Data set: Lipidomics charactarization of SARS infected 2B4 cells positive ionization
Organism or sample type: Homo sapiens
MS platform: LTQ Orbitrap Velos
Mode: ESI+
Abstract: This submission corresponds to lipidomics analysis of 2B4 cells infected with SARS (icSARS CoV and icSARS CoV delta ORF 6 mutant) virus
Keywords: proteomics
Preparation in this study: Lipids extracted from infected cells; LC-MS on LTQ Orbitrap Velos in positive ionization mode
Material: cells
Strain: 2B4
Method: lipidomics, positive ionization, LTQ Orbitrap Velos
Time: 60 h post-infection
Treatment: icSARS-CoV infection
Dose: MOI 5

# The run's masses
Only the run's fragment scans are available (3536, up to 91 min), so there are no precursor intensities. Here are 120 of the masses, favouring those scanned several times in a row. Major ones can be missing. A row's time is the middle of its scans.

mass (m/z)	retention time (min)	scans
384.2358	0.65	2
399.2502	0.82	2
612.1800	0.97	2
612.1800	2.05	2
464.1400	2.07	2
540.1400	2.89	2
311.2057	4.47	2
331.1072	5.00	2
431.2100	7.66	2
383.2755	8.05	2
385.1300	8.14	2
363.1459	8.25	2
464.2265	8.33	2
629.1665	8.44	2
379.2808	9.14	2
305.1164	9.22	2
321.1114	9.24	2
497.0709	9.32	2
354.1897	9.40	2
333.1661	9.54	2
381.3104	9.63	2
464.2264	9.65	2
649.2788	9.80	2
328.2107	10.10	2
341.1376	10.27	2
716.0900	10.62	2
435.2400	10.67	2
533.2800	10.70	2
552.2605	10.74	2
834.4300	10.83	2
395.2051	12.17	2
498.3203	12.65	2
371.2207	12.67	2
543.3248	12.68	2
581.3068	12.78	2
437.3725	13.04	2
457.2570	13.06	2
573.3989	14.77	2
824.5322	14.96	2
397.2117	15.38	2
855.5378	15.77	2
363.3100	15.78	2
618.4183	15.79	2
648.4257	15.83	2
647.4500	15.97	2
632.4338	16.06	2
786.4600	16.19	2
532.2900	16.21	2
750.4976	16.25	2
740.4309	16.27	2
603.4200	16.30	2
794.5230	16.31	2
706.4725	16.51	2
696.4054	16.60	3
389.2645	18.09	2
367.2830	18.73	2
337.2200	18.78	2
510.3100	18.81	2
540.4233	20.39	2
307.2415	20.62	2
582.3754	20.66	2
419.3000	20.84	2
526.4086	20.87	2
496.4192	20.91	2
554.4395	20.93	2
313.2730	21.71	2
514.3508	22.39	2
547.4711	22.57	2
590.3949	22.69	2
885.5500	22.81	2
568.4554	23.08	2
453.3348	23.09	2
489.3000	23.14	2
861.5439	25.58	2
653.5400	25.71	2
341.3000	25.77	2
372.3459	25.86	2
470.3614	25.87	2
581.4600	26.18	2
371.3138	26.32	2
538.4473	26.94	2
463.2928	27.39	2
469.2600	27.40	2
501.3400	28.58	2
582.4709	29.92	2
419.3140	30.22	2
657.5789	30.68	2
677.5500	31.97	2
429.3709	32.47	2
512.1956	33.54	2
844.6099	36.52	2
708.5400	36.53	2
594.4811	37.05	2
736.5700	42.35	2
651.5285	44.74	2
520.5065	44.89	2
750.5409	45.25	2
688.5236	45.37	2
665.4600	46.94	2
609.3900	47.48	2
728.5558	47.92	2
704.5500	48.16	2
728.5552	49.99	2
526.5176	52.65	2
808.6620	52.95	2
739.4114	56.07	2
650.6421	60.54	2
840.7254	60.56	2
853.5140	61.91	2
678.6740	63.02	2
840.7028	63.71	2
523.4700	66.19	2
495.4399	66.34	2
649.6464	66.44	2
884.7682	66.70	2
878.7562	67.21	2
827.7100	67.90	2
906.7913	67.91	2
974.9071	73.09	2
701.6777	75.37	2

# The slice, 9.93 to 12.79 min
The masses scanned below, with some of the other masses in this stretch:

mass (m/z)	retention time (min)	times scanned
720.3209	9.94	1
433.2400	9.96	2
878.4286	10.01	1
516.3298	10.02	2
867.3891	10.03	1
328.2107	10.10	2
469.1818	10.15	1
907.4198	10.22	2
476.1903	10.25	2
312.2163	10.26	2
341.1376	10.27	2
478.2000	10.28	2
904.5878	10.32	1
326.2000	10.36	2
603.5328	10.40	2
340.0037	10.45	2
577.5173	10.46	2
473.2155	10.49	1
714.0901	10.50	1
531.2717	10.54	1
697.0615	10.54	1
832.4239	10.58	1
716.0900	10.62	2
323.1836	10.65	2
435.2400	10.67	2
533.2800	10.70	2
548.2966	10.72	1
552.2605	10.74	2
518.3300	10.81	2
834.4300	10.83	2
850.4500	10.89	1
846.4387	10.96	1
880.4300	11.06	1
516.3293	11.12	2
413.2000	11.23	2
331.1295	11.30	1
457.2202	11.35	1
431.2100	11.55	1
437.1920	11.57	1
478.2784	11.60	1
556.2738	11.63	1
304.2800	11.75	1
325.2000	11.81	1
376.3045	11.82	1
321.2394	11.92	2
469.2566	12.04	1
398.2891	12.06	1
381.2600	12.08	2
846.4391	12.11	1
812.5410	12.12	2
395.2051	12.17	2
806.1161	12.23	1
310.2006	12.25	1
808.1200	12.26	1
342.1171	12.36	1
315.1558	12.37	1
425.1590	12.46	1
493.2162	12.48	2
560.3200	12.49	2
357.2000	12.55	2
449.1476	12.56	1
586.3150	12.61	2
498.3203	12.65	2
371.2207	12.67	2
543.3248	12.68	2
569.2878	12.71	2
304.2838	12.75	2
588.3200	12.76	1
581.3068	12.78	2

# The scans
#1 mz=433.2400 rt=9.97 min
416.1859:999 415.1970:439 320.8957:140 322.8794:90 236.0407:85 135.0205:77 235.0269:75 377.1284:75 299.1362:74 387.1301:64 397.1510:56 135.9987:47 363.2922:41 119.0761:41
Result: Ion formula probably C24H34NO6+. The selected precursor is its M+1 isotope peak.

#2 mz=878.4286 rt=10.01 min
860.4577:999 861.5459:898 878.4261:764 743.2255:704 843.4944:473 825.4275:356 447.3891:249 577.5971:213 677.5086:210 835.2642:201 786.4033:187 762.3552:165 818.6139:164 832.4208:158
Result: Ion formula probably C48H64NO14+. Another ion of the same compound would help confirm this. Some main peaks are unassigned, so the spectrum may be mixed.

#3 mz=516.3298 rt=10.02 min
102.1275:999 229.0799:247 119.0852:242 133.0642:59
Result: Small ions: 119.0852 C9H11+, 102.1275 C6H16N+.

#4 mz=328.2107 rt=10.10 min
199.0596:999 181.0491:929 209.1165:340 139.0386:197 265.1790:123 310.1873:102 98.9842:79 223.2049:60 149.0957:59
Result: Ion C17H30NO5+, likely [M+NH4]+ of C17H26O5; structure open.
Assigned peaks:
265.1790 C16H25O3+
223.2049 C15H27O+
209.1165 C12H17O3+
199.0596 C9H11O5+
149.0957 C10H13O+
139.0386 C7H7O3+

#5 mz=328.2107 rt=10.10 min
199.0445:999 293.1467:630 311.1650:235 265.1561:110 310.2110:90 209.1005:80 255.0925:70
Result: The ion is C17H30NO5+. This scan alone may not settle the call. Some main peaks are unassigned, so the spectrum may be mixed.

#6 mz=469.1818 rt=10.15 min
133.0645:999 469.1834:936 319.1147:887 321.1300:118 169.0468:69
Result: Ion C24H30NaO8+, likely [M+Na]+ of C24H30O8; structure open.
Assigned peaks:
469.1834 precursor
321.1300 C15H22NaO6+
319.1147 C15H20NaO6+
169.0468 C6H10NaO4+
133.0645 C9H9O+

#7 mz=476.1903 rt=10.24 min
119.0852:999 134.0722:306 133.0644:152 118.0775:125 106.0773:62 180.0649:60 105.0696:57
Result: Ion formula probably C24H30NO9+. This scan alone may not settle the call.
Assigned peaks:
180.0649 C9H10NO3+
134.0722 C9H10O+•
133.0644 C9H9O+
119.0852 C9H11+
118.0775 C9H10+•
105.0696 C8H9+

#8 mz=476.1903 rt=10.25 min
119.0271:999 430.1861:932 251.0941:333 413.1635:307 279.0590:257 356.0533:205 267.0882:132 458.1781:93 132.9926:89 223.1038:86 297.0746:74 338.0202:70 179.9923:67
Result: Ion formula probably C24H30NO9+.
Assigned peaks:
458.1781 C24H28NO8+
430.1861 C23H28NO7+
297.0746 C17H13O5+
279.0590 C9H13NO9+•
267.0882 C16H13NO3+•
251.0941 C16H13NO2+•

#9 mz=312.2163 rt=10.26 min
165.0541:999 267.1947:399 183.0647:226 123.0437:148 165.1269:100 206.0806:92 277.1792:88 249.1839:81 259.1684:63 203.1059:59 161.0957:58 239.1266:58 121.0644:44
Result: Ion C17H30NO4+, likely [M+NH4]+ of C17H26O4; structure open.
Assigned peaks:
277.1792 C17H25O3+
267.1947 C16H27O3+
259.1684 C17H23O2+
249.1839 C16H25O2+
239.1266 C13H19O4+
183.0647 C9H11O4+
165.1269 C11H17O+
165.0541 C9H9O3+
161.0957 C11H13O+
123.0437 C7H7O2+
121.0644 C8H9O+

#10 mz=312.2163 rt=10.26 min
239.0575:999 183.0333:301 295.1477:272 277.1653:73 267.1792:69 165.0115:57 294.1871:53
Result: The ion is C17H30NO4+. This scan alone may not settle the call. Some main peaks are unassigned, so the spectrum may be mixed.

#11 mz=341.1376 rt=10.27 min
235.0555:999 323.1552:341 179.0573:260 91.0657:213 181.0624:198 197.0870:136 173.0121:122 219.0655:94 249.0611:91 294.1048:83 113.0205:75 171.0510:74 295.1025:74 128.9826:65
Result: Ion formula probably C20H21O5+. This scan alone may not settle the call. Some main peaks are unassigned, so the spectrum may be mixed.

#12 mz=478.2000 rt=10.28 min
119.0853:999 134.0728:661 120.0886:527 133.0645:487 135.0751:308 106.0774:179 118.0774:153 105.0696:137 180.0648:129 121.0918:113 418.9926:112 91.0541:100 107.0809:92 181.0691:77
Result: Small ions: 119.0853 C9H11+, 107.0809 C3H11N2O2+, 105.0696 C8H9+, 91.0541 C7H7+.

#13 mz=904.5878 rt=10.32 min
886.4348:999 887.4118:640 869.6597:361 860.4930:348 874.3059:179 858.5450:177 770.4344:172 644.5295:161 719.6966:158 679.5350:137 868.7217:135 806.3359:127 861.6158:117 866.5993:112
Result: Ion formula probably C47H87NO13P+. Some main peaks are unassigned, so the spectrum may be mixed.

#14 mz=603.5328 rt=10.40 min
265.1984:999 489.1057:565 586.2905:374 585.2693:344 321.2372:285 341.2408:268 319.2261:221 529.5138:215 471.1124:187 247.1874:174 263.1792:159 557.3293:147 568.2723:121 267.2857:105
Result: Ion formula probably C39H71O4+. Some main peaks are unassigned, so the spectrum may be mixed.

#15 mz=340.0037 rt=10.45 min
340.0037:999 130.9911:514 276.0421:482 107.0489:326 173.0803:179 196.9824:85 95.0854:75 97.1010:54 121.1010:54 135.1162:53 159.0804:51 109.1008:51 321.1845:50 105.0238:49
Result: Small ions: 135.1162 C10H15+, 121.1010 C9H13+, 109.1008 C8H13+, 107.0489 C7H7O+, 97.1010 C7H13+, 95.0854 C7H11+. Candidate ion formulas, none certain: C12H10N3O5S2+, score 0.46.

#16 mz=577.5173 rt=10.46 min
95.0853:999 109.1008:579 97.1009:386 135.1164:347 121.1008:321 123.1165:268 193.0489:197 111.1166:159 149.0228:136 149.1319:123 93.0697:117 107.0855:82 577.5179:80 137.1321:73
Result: Ion C37H69O4+, likely [M+H-H2O]+ of C37H70O5; structure open. Class: Glycerolipids.
Assigned peaks:
577.5179 precursor
149.1319 C11H17+
137.1321 C10H17+
135.1164 C10H15+
123.1165 C9H15+
121.1008 C9H13+
111.1166 C8H15+
109.1008 C8H13+
107.0855 C8H11+
97.1009 C7H13+
95.0853 C7H11+
93.0697 C7H9+

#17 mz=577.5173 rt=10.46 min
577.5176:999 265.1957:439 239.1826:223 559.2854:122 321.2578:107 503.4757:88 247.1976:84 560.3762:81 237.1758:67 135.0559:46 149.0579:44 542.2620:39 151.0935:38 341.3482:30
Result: The ion is C37H69O4+. This scan alone may not settle the call.

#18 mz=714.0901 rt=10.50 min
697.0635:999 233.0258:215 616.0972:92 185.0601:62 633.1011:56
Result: Ion C36H28NO9S3+, likely [M+NH4]+ of C36H24O9S3; structure open.
Assigned peaks:
697.0635 C36H25O9S3+
633.1011 C36H25O7S2+
233.0258 C12H9O3S+
185.0601 C12H9O2+

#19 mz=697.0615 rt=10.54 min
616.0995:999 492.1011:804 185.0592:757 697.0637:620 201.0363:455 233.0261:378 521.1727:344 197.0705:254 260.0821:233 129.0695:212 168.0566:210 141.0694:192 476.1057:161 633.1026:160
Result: Comes out with scan 18, and the two masses fit one molecule, C36H24O9S3, as [M+NH4]+ there and [M+H]+ here. The ion is then C36H25O9S3+.
Assigned peaks:
697.0637 precursor
633.1026 C36H25O7S2+
616.0995 C36H24O6S2+•
476.1057 C30H20O4S+•
260.0821 C18H12O2+•
233.0261 C12H9O3S+
201.0363 C12H9OS+
185.0592 C12H9O2+
168.0566 C12H8O+•
141.0694 C11H9+
129.0695 C10H9+

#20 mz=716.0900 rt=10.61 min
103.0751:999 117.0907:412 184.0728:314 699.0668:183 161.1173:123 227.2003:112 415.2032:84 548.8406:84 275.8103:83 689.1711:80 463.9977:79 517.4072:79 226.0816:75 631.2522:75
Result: Losses from the precursor: NH3 to 699.0668. Small ions: 161.1173 C8H17O3+, 117.0907 C6H13O2+, 103.0751 C5H11O2+.

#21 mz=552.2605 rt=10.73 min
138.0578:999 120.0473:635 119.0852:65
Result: Candidate ion formulas, none certain: C28H42NO8S+, score 0.69. Assuming C28H42NO8S+: fragment formulas: 138.0578 C4H12NO2S+, 120.0473 C4H10NOS+, 119.0852 C9H11+.

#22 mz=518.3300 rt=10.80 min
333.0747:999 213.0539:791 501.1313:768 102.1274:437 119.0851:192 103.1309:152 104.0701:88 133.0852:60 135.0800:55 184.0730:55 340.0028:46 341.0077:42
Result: Small ions: 119.0851 C9H11+, 104.0701 C4H10NO2+, 102.1274 C6H16N+.

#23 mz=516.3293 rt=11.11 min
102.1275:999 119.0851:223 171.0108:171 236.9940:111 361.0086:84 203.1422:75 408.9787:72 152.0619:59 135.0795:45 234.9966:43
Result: Small ions: 119.0851 C9H11+, 102.1275 C6H16N+.

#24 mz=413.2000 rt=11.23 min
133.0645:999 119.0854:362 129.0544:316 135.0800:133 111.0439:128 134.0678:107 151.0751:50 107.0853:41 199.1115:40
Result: Small ions: 129.0544 C6H9O3+, 119.0854 C9H11+, 111.0439 C6H7O2+.

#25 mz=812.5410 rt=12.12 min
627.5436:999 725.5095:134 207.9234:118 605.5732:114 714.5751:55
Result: Ion formula probably C44H79NO10P+. This scan alone may not settle the call.
Assigned peaks:
725.5095 C41H74O8P+
627.5436 C38H76O4P+

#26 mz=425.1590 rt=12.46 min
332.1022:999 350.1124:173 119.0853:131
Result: Tentatively Cc1ccc(C(N)=O)cc1N=Nc1c(O)c(C(=O)Nc2ccccc2)cc2ccccc12 (C25H20N4O3, [M+H]+).
Ranked candidates for C25H20N4O3 [M+H]+:
Cc1ccc(C(N)=O)cc1N=Nc1c(O)c(C(=O)Nc2ccccc2)cc2ccccc12, p=67%
none of these, p=33%
Assigned peaks:
332.1022 C19H14N3O3+
119.0853 C9H11+

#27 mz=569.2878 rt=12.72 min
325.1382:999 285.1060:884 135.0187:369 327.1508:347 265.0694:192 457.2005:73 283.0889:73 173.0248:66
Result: Ion formula probably C36H41O6+. This scan alone may not settle the call. Some main peaks are unassigned, so the spectrum may be mixed.

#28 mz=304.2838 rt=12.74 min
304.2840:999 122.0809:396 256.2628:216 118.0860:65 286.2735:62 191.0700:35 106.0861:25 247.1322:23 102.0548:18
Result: Tentatively N,N-bis(2-hydroxyethyl)tridecan-1-amine oxide, CCCCCCCCCCCCC[N+]([O-])(CCO)CCO or a related isomer (C17H37NO3, [M+H]+). Class: Organonitrogen compounds.
Ranked candidates for C17H37NO3 [M+H]+:
N,N-bis(2-hydroxyethyl)tridecan-1-amine oxide, CCCCCCCCCCCCC[N+]([O-])(CCO)CCO, p=38%
none of these, p=62%
Assigned peaks:
304.2840 precursor
286.2735 C17H36NO2+
256.2628 C16H34NO+
122.0809 C4H12NO3+
118.0860 C5H12NO2+
106.0861 C4H12NO2+
102.0548 C4H8NO2+

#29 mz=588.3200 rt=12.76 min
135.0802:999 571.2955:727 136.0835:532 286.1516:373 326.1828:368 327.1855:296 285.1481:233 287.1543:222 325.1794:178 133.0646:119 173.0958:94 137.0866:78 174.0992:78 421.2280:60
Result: Ion formula probably C36H44NO6+. The selected precursor is its M+2 isotope peak.

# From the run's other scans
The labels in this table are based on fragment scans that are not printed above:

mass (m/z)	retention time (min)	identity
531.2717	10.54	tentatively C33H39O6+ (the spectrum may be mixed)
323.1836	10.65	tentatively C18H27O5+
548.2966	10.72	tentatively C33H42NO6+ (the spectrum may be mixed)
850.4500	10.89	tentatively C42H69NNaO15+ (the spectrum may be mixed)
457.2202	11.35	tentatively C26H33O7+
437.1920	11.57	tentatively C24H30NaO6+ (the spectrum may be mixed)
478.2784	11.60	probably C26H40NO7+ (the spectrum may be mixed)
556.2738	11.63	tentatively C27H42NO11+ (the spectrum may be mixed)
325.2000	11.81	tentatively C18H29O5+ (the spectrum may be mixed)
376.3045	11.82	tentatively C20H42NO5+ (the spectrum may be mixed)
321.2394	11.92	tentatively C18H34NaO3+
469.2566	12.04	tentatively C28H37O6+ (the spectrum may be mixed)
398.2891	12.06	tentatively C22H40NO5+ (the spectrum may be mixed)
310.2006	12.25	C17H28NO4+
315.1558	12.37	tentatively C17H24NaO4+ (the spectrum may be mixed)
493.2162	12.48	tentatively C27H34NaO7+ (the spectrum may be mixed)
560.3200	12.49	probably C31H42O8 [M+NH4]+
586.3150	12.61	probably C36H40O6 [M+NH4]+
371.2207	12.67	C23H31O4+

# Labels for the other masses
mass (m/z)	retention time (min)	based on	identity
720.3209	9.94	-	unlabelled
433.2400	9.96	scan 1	perhaps an isotope peak of C24H34NO6+
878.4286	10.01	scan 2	tentatively C48H64NO14+ (the spectrum may be mixed)
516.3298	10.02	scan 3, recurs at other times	unlabelled (perhaps background, or a peak's tail)
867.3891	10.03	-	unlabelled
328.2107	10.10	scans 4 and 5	probably C17H26O5 [M+NH4]+
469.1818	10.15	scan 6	probably C24H30O8 [M+Na]+
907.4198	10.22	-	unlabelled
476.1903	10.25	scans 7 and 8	tentatively C24H30NO9+
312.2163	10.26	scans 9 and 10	probably C17H26O4 [M+NH4]+
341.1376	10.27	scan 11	tentatively C20H21O5+ (the spectrum may be mixed)
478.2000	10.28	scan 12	unlabelled
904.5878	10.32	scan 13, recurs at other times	tentatively C47H87NO13P+ (the spectrum may be mixed) (perhaps background, or a peak's tail)
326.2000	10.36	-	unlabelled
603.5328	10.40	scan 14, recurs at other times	tentatively C39H71O4+ (the spectrum may be mixed) (perhaps background, or a peak's tail)
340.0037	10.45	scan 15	unlabelled
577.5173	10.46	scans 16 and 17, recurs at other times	probably C37H70O5 [M+H-H2O]+ (perhaps background, or a peak's tail)
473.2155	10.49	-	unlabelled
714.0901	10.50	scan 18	probably C36H24O9S3 [M+NH4]+
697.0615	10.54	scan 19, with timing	probably [M+H]+ of the molecule that gives 714.0901 (C36H24O9S3)
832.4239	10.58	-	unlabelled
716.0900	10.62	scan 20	unlabelled
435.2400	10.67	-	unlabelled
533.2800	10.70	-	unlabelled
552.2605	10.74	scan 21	unlabelled
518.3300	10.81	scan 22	unlabelled
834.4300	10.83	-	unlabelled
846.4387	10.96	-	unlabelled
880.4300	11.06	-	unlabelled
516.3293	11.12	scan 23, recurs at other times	unlabelled (perhaps background, or a peak's tail)
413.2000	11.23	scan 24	unlabelled
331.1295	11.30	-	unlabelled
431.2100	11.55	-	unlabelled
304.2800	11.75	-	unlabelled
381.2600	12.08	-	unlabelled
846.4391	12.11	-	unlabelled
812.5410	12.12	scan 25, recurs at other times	tentatively C44H79NO10P+ (perhaps background, or a peak's tail)
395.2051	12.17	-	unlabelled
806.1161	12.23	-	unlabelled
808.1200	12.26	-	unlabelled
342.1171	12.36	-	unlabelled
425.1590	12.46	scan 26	tentatively Cc1ccc(C(N)=O)cc1N=Nc1c(O)c(C(=O)Nc2ccccc2)cc2ccccc12, C25H20N4O3 [M+H]+
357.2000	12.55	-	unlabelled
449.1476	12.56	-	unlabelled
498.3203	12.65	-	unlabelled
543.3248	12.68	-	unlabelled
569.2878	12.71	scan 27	tentatively C36H41O6+ (the spectrum may be mixed)
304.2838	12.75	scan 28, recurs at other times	tentatively N,N-bis(2-hydroxyethyl)tridecan-1-amine oxide or an isomer, C17H37NO3 [M+H]+, usually a lab contaminant (perhaps background, or a peak's tail)
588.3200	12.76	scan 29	perhaps an isotope peak of C36H44NO6+
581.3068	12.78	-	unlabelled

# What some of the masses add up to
- At 10.50 min, 2 masses probably come from one molecule, C36H24O9S3: 714.0901 [M+NH4]+ and 697.0615 [M+H]+.